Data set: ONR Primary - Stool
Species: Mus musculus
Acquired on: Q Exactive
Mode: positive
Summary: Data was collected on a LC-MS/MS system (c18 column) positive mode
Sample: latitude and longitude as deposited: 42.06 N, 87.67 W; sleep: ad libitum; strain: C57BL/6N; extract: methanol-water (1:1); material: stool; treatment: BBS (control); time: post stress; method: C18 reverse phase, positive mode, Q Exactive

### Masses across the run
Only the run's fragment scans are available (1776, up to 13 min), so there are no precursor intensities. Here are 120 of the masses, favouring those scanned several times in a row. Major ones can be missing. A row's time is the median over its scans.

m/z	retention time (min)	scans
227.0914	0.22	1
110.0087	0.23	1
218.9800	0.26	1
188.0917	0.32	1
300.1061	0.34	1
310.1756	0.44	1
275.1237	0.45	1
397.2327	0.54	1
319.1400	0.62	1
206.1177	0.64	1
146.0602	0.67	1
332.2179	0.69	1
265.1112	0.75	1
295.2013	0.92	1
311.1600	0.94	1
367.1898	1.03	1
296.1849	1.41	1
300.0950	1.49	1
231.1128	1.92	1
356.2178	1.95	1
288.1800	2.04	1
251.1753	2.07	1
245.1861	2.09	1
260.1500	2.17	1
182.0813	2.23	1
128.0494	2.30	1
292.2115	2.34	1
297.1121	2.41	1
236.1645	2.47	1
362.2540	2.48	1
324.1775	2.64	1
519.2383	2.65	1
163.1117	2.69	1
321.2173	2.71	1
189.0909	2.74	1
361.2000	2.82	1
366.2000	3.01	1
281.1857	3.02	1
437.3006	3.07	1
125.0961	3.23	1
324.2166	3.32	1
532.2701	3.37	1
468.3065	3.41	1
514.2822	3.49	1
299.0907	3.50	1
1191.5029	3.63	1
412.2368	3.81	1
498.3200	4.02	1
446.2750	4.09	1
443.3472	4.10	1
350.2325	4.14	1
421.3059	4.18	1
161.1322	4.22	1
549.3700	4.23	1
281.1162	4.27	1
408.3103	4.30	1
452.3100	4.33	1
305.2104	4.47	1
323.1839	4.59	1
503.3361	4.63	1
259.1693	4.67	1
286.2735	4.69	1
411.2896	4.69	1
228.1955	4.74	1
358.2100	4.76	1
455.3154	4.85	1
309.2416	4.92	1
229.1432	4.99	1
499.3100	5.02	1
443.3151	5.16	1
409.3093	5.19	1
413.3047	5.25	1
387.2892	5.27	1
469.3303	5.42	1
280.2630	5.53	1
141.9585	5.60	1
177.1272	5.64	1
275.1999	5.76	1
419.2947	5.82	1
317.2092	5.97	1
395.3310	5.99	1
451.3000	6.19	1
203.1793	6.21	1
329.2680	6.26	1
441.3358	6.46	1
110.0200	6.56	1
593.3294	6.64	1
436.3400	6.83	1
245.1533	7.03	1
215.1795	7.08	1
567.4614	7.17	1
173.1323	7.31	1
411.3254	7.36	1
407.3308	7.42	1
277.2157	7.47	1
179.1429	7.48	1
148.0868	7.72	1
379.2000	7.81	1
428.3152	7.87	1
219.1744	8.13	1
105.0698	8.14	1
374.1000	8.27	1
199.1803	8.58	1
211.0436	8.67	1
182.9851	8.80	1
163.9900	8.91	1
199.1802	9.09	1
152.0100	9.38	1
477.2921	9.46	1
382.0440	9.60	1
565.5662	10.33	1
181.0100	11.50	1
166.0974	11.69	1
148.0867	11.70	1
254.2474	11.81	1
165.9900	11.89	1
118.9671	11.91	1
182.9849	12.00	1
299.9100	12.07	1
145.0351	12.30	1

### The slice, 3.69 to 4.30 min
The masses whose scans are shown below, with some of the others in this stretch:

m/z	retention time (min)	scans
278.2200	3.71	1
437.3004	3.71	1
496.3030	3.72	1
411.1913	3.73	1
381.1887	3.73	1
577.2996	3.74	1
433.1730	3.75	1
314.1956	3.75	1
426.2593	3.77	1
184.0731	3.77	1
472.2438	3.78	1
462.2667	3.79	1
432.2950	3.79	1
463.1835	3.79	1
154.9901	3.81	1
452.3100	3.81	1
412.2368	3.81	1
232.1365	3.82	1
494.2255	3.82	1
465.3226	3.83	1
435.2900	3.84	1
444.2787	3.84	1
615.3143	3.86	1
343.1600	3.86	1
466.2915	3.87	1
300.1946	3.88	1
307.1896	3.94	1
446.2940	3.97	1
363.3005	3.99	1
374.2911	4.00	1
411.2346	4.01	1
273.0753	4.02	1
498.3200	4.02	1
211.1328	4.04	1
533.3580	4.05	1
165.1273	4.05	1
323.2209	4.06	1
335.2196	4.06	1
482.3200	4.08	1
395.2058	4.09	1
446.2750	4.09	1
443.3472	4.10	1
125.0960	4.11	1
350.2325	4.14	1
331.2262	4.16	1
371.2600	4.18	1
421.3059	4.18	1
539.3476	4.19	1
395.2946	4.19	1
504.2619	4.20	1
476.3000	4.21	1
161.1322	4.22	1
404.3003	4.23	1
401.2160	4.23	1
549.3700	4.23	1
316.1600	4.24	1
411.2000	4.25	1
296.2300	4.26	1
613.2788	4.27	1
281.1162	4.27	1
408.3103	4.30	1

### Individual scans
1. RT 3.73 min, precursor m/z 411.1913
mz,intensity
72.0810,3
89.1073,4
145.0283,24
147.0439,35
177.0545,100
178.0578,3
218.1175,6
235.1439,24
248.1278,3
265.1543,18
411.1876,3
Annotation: Fragment formulas: 177.0545 C10H9O3+, 147.0439 C9H7O2+. Likely COc1cc(C=CC(=O)NCCCCNC(=O)C=Cc2ccc(O)cc2)ccc1O (C23H26N2O5, [M+H]+).
Structure candidates for C23H26N2O5 [M+H]+, most likely first:
COc1cc(C=CC(=O)NCCCCNC(=O)C=Cc2ccc(O)cc2)ccc1O, p=0.71
Coumaroyl feruloylputrescine, COc1cc(C=CC(=O)N(CCCCN)C(=O)C=Cc2ccc(O)cc2)ccc1O, p=0.04
something else, p=0.25

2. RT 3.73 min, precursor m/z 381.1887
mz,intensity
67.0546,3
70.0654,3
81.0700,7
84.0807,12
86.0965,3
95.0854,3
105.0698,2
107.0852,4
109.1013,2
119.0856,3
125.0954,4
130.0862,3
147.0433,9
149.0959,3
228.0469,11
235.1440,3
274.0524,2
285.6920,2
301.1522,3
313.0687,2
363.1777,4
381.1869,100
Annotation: Neutral losses: H2O to 363.1777. By mass alone: 149.0959 C10H13O+, 107.0852 C8H11+, 95.0854 C7H11+, 84.0807 C5H10N+, 81.0700 C6H9+. Possible markers: 84.0807 (lysine or pipecolate immonium).

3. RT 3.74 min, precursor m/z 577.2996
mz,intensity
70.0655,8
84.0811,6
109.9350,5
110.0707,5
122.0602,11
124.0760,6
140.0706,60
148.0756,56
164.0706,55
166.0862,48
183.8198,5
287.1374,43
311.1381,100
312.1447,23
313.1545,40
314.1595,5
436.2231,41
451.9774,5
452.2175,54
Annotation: Assigned ions: 452.2175 C25H30N3O5+, 311.1381 C18H19N2O3+, 166.0862 C9H12NO2+, 164.0706 C9H10NO2+, 148.0756 C9H10NO+, 140.0706 C7H10NO2+. Best ion formula, uncertain: C32H41N4O6+.

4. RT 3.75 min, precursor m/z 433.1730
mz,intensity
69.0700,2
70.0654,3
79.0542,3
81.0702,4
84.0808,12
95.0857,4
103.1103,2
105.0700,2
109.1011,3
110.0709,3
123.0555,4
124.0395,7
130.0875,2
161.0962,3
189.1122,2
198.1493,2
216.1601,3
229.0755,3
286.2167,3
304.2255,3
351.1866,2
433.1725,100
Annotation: Elutes with scan 1, and together they fit one molecule, C23H26N2O5, as [M+H]+ there and [M+Na]+ here. [M+Na]+ of C23H26N2O5; best candidate, uncertain: COc1cc(C=CC(=O)NCCCCNC(=O)C=Cc2ccc(O)cc2)ccc1O. Likely class: Cinnamic acids and derivatives. Another ion of the same compound would help confirm this.

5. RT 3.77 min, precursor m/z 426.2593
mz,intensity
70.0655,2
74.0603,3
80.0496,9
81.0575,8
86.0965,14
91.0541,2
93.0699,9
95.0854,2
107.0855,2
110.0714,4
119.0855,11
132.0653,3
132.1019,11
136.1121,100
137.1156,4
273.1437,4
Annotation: Ranked ion formulas (unconfirmed): C21H36N3O6+ 0.51. The first would be C21H35N3O6 as [M+H]+. By mass alone: 136.1121 C9H14N+, 132.1019 C6H14NO2+, 119.0855 C9H11+, 86.0965 C5H12N+, 80.0496 C5H6N+.

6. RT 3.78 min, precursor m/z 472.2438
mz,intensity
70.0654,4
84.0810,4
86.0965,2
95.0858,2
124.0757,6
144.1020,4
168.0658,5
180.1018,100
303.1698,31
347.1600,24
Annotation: Best ion formula, uncertain: C25H34N3O6+. Another ion of the same compound would help confirm this.

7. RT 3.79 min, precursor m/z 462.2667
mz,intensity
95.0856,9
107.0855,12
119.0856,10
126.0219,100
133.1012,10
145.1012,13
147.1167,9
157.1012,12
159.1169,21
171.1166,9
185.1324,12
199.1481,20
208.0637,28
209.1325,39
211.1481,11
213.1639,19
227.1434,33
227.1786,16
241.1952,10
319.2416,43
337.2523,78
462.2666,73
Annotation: Best ion formula, uncertain: C26H40NO4S+.

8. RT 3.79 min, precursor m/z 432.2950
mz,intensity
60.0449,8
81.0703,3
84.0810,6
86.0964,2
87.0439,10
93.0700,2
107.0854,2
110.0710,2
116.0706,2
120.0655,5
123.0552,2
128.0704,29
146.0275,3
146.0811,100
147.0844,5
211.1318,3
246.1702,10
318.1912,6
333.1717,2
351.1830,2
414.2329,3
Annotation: Best ion formula, uncertain: C22H42NO7+. This scan alone may not settle the call.

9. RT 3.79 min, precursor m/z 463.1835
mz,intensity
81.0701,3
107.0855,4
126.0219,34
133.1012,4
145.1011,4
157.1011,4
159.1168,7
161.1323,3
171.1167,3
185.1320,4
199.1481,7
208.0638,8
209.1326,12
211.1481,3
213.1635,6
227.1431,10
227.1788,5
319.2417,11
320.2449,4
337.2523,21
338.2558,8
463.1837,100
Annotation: Likely Diferuloyl putrescine, COc1cc(C=CC(=O)NCCCCNC(=O)C=Cc2ccc(O)c(OC)c2)ccc1O (C24H28N2O6, [M+Na]+). Another ion of the same compound would help confirm this.

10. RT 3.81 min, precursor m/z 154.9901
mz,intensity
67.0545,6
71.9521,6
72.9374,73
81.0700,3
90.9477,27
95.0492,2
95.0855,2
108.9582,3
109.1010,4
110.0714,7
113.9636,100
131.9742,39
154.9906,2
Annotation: Likely inorganic or metal-containing ion.

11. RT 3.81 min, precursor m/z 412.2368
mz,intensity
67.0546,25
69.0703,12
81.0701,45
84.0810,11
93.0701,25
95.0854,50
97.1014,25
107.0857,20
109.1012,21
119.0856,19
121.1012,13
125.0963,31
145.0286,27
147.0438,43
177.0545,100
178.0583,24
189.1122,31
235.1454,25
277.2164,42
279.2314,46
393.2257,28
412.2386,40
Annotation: By mass alone: 125.0963 C8H13O+, 95.0854 C7H11+, 93.0701 C7H9+, 81.0701 C6H9+, 67.0546 C5H7+.

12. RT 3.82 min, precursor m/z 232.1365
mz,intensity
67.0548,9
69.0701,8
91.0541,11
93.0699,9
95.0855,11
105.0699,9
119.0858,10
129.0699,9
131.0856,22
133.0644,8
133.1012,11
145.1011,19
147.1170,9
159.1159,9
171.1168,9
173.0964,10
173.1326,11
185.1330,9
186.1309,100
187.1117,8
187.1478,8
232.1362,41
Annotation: Best ion formula, uncertain: C11H22NO2S+.
Structure candidates for C11H21NO2S [M+H]+, most likely first:
2-heptyl-1,3-thiazolidine-4-carboxylic acid, CCCCCCCC1NC(C(=O)O)CS1, p=0.15
something else, p=0.85

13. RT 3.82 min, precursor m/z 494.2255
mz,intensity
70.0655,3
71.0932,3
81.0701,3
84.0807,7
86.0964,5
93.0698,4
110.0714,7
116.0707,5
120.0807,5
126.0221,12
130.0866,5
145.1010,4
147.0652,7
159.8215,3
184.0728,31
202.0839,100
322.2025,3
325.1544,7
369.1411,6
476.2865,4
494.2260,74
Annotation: By mass alone: 147.0652 C6H11O4+, 116.0707 C5H10NO2+, 110.0714 C5H8N3+, 86.0964 C5H12N+, 84.0807 C5H10N+.

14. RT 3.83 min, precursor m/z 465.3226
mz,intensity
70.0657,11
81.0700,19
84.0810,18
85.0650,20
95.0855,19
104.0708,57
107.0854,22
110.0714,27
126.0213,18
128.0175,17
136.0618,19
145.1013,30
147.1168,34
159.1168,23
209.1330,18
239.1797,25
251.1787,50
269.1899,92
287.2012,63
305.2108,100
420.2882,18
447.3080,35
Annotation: Ranked ion formulas (unconfirmed): C28H41N4O2+ 0.60. The first would be C28H40N4O2 as [M+H]+. By mass alone: 159.1168 C12H15+, 147.1168 C11H15+, 145.1013 C11H13+, 110.0714 C5H8N3+, 104.0708 C4H10NO2+. Possible markers: 110.0714 (histidine immonium).

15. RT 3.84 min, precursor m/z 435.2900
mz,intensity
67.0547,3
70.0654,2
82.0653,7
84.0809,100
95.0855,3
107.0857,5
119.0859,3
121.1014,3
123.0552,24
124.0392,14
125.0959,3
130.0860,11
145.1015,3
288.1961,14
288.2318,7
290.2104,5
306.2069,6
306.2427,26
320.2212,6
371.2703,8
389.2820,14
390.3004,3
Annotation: By mass alone: 130.0860 C6H12NO2+, 124.0392 C6H6NO2+, 123.0552 C6H7N2O+, 84.0809 C5H10N+, 82.0653 C5H8N+. Possible markers: 84.0809 (lysine or pipecolate immonium).

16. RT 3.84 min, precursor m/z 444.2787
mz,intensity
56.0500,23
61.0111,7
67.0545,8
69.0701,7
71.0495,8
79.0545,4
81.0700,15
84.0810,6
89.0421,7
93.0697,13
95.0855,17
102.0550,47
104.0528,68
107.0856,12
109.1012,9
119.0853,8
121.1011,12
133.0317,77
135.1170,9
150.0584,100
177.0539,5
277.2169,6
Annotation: Ranked ion formulas (unconfirmed): C23H42NO5S+ 0.33. By mass alone: 102.0550 C4H8NO2+, 95.0855 C7H11+, 93.0697 C7H9+, 81.0700 C6H9+, 56.0500 C3H6N+.

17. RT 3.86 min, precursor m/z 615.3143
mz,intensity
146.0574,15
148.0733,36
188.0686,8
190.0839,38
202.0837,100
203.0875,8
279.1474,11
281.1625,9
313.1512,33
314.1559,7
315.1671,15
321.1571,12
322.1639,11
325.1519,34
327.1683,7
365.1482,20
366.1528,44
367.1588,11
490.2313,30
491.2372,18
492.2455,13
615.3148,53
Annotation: Peaks explained: 490.2313 C26H33N3NaO5+, 202.0837 C10H13NNaO2+, 190.0839 C9H13NNaO2+, 148.0733 C7H11NNaO+. [M+Na]+ of C33H44N4O6; best candidate, uncertain: Urobilinogen, CCC1=C(C)C(Cc2[nH]c(Cc3[nH]c(CC4NC(=O)C(C)=C4CC)c(C)c3CCC(=O)O)c(CCC(=O)O)c2C)NC1=O.
Structure candidates for C33H44N4O6 [M+Na]+, most likely first:
Urobilinogen, CCC1=C(C)C(Cc2[nH]c(Cc3[nH]c(CC4NC(=O)C(C)=C4CC)c(C)c3CCC(=O)O)c(CCC(=O)O)c2C)NC1=O, p=0.64
CCC1=C(C)C(Cc2[nH]c(Cc3[nH]c(CC4NC(=O)C(CC)=C4C)c(C)c3CCC(=O)O)c(CCC(=O)O)c2C)NC1=O, p=0.04
something else, p=0.32

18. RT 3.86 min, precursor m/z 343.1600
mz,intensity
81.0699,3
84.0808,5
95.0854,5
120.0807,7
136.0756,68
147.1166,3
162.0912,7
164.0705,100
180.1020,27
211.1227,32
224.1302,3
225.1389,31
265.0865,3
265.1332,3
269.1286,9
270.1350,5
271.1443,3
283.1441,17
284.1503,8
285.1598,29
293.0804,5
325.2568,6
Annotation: By mass alone: 136.0756 C8H10NO+, 120.0807 C8H10N+, 95.0854 C7H11+, 84.0808 C5H10N+. Possible markers: 136.0756 (tyrosine immonium).

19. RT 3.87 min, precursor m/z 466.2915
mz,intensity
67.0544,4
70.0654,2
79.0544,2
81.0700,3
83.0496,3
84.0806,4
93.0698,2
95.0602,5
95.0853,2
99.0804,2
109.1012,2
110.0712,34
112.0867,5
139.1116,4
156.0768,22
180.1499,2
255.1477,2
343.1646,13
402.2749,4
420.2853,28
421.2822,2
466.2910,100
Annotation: Best ion formula, uncertain: C24H40N3O6+.

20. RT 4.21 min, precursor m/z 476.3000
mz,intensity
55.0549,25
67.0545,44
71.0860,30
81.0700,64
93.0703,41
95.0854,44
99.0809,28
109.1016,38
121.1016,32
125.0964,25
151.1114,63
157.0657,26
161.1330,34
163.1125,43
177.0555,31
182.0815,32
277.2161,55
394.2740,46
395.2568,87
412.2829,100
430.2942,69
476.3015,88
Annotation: Assigned product ions: 430.2942 C26H40NO4+, 412.2829 C26H38NO3+, 395.2568 C26H35O3+, 277.2161 C18H29O2+, 151.1114 C10H15O+, 81.0700 C6H9+. Ion C27H42NO6+, likely [M+H]+ of C27H41NO6; structure open.

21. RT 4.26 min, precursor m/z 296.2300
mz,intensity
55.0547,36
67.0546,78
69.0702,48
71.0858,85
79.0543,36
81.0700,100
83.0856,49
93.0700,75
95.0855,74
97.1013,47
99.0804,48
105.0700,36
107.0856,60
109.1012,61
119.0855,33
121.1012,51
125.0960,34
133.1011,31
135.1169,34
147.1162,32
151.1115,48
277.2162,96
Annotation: A weak lead: FA 18:3;O, C18H30O3, [M+H]+. The selected precursor is its M+1 isotope peak.

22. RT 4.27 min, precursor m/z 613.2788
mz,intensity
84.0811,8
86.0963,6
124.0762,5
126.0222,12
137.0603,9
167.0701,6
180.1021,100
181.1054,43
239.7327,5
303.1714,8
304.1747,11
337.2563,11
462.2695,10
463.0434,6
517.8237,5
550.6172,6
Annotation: By mass alone: 137.0603 C8H9O2+, 124.0762 C7H10NO+, 86.0963 C5H12N+, 84.0811 C5H10N+.

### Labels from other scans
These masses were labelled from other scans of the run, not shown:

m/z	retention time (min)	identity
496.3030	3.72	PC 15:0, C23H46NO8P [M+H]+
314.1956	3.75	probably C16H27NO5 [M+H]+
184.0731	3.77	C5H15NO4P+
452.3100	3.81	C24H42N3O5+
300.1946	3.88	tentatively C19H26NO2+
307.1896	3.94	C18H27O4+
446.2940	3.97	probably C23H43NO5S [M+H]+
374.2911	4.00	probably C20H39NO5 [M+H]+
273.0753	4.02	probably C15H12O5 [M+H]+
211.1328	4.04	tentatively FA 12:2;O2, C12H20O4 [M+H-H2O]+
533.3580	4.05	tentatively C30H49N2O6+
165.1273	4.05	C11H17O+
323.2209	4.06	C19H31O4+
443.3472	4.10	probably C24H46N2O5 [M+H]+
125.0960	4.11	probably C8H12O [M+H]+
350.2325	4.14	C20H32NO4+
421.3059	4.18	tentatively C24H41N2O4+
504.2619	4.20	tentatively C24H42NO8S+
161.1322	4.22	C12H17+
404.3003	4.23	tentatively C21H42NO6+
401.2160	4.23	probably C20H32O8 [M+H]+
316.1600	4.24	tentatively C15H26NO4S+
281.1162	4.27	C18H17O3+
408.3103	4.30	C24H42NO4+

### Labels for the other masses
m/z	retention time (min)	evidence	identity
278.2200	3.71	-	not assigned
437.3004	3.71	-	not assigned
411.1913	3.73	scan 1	likely COc1cc(C=CC(=O)NCCCCNC(=O)C=Cc2ccc(O)cc2)ccc1O, C23H26N2O5 [M+H]+
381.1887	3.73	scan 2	not assigned
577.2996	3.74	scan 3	tentatively C32H41N4O6+
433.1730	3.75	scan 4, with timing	probably [M+Na]+ of the molecule that gives 411.1913 (C23H26N2O5)
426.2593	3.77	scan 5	not assigned
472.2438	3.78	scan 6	tentatively C25H34N3O6+
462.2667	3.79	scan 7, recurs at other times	tentatively C26H40NO4S+ (perhaps background, or a peak's tail)
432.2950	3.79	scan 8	tentatively C22H42NO7+
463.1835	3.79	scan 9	likely Diferuloyl putrescine, C24H28N2O6 [M+Na]+
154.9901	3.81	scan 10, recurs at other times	probably an inorganic or metal-containing ion (perhaps background, or a peak's tail)
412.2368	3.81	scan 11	not assigned
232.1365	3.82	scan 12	tentatively C11H22NO2S+
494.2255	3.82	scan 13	not assigned
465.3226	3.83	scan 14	not assigned
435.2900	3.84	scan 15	not assigned
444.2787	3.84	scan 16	not assigned
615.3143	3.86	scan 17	tentatively Urobilinogen, C33H44N4O6 [M+Na]+
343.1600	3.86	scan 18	not assigned
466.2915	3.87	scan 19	tentatively C24H40N3O6+
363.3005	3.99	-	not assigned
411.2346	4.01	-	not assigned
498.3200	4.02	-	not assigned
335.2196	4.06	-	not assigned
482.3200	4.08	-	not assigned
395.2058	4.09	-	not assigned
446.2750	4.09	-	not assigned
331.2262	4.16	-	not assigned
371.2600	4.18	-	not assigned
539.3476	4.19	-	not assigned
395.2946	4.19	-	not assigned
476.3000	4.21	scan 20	probably C27H41NO6 [M+H]+
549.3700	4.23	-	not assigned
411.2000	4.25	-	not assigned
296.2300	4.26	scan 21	perhaps an isotope peak of C18H31O3+
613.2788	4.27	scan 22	not assigned

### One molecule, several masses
- At 3.73 min, 2 masses probably come from one molecule, likely COc1cc(C=CC(=O)NCCCCNC(=O)C=Cc2ccc(O)cc2)ccc1O (C23H26N2O5): 411.1913 [M+H]+ and 433.1730 [M+Na]+.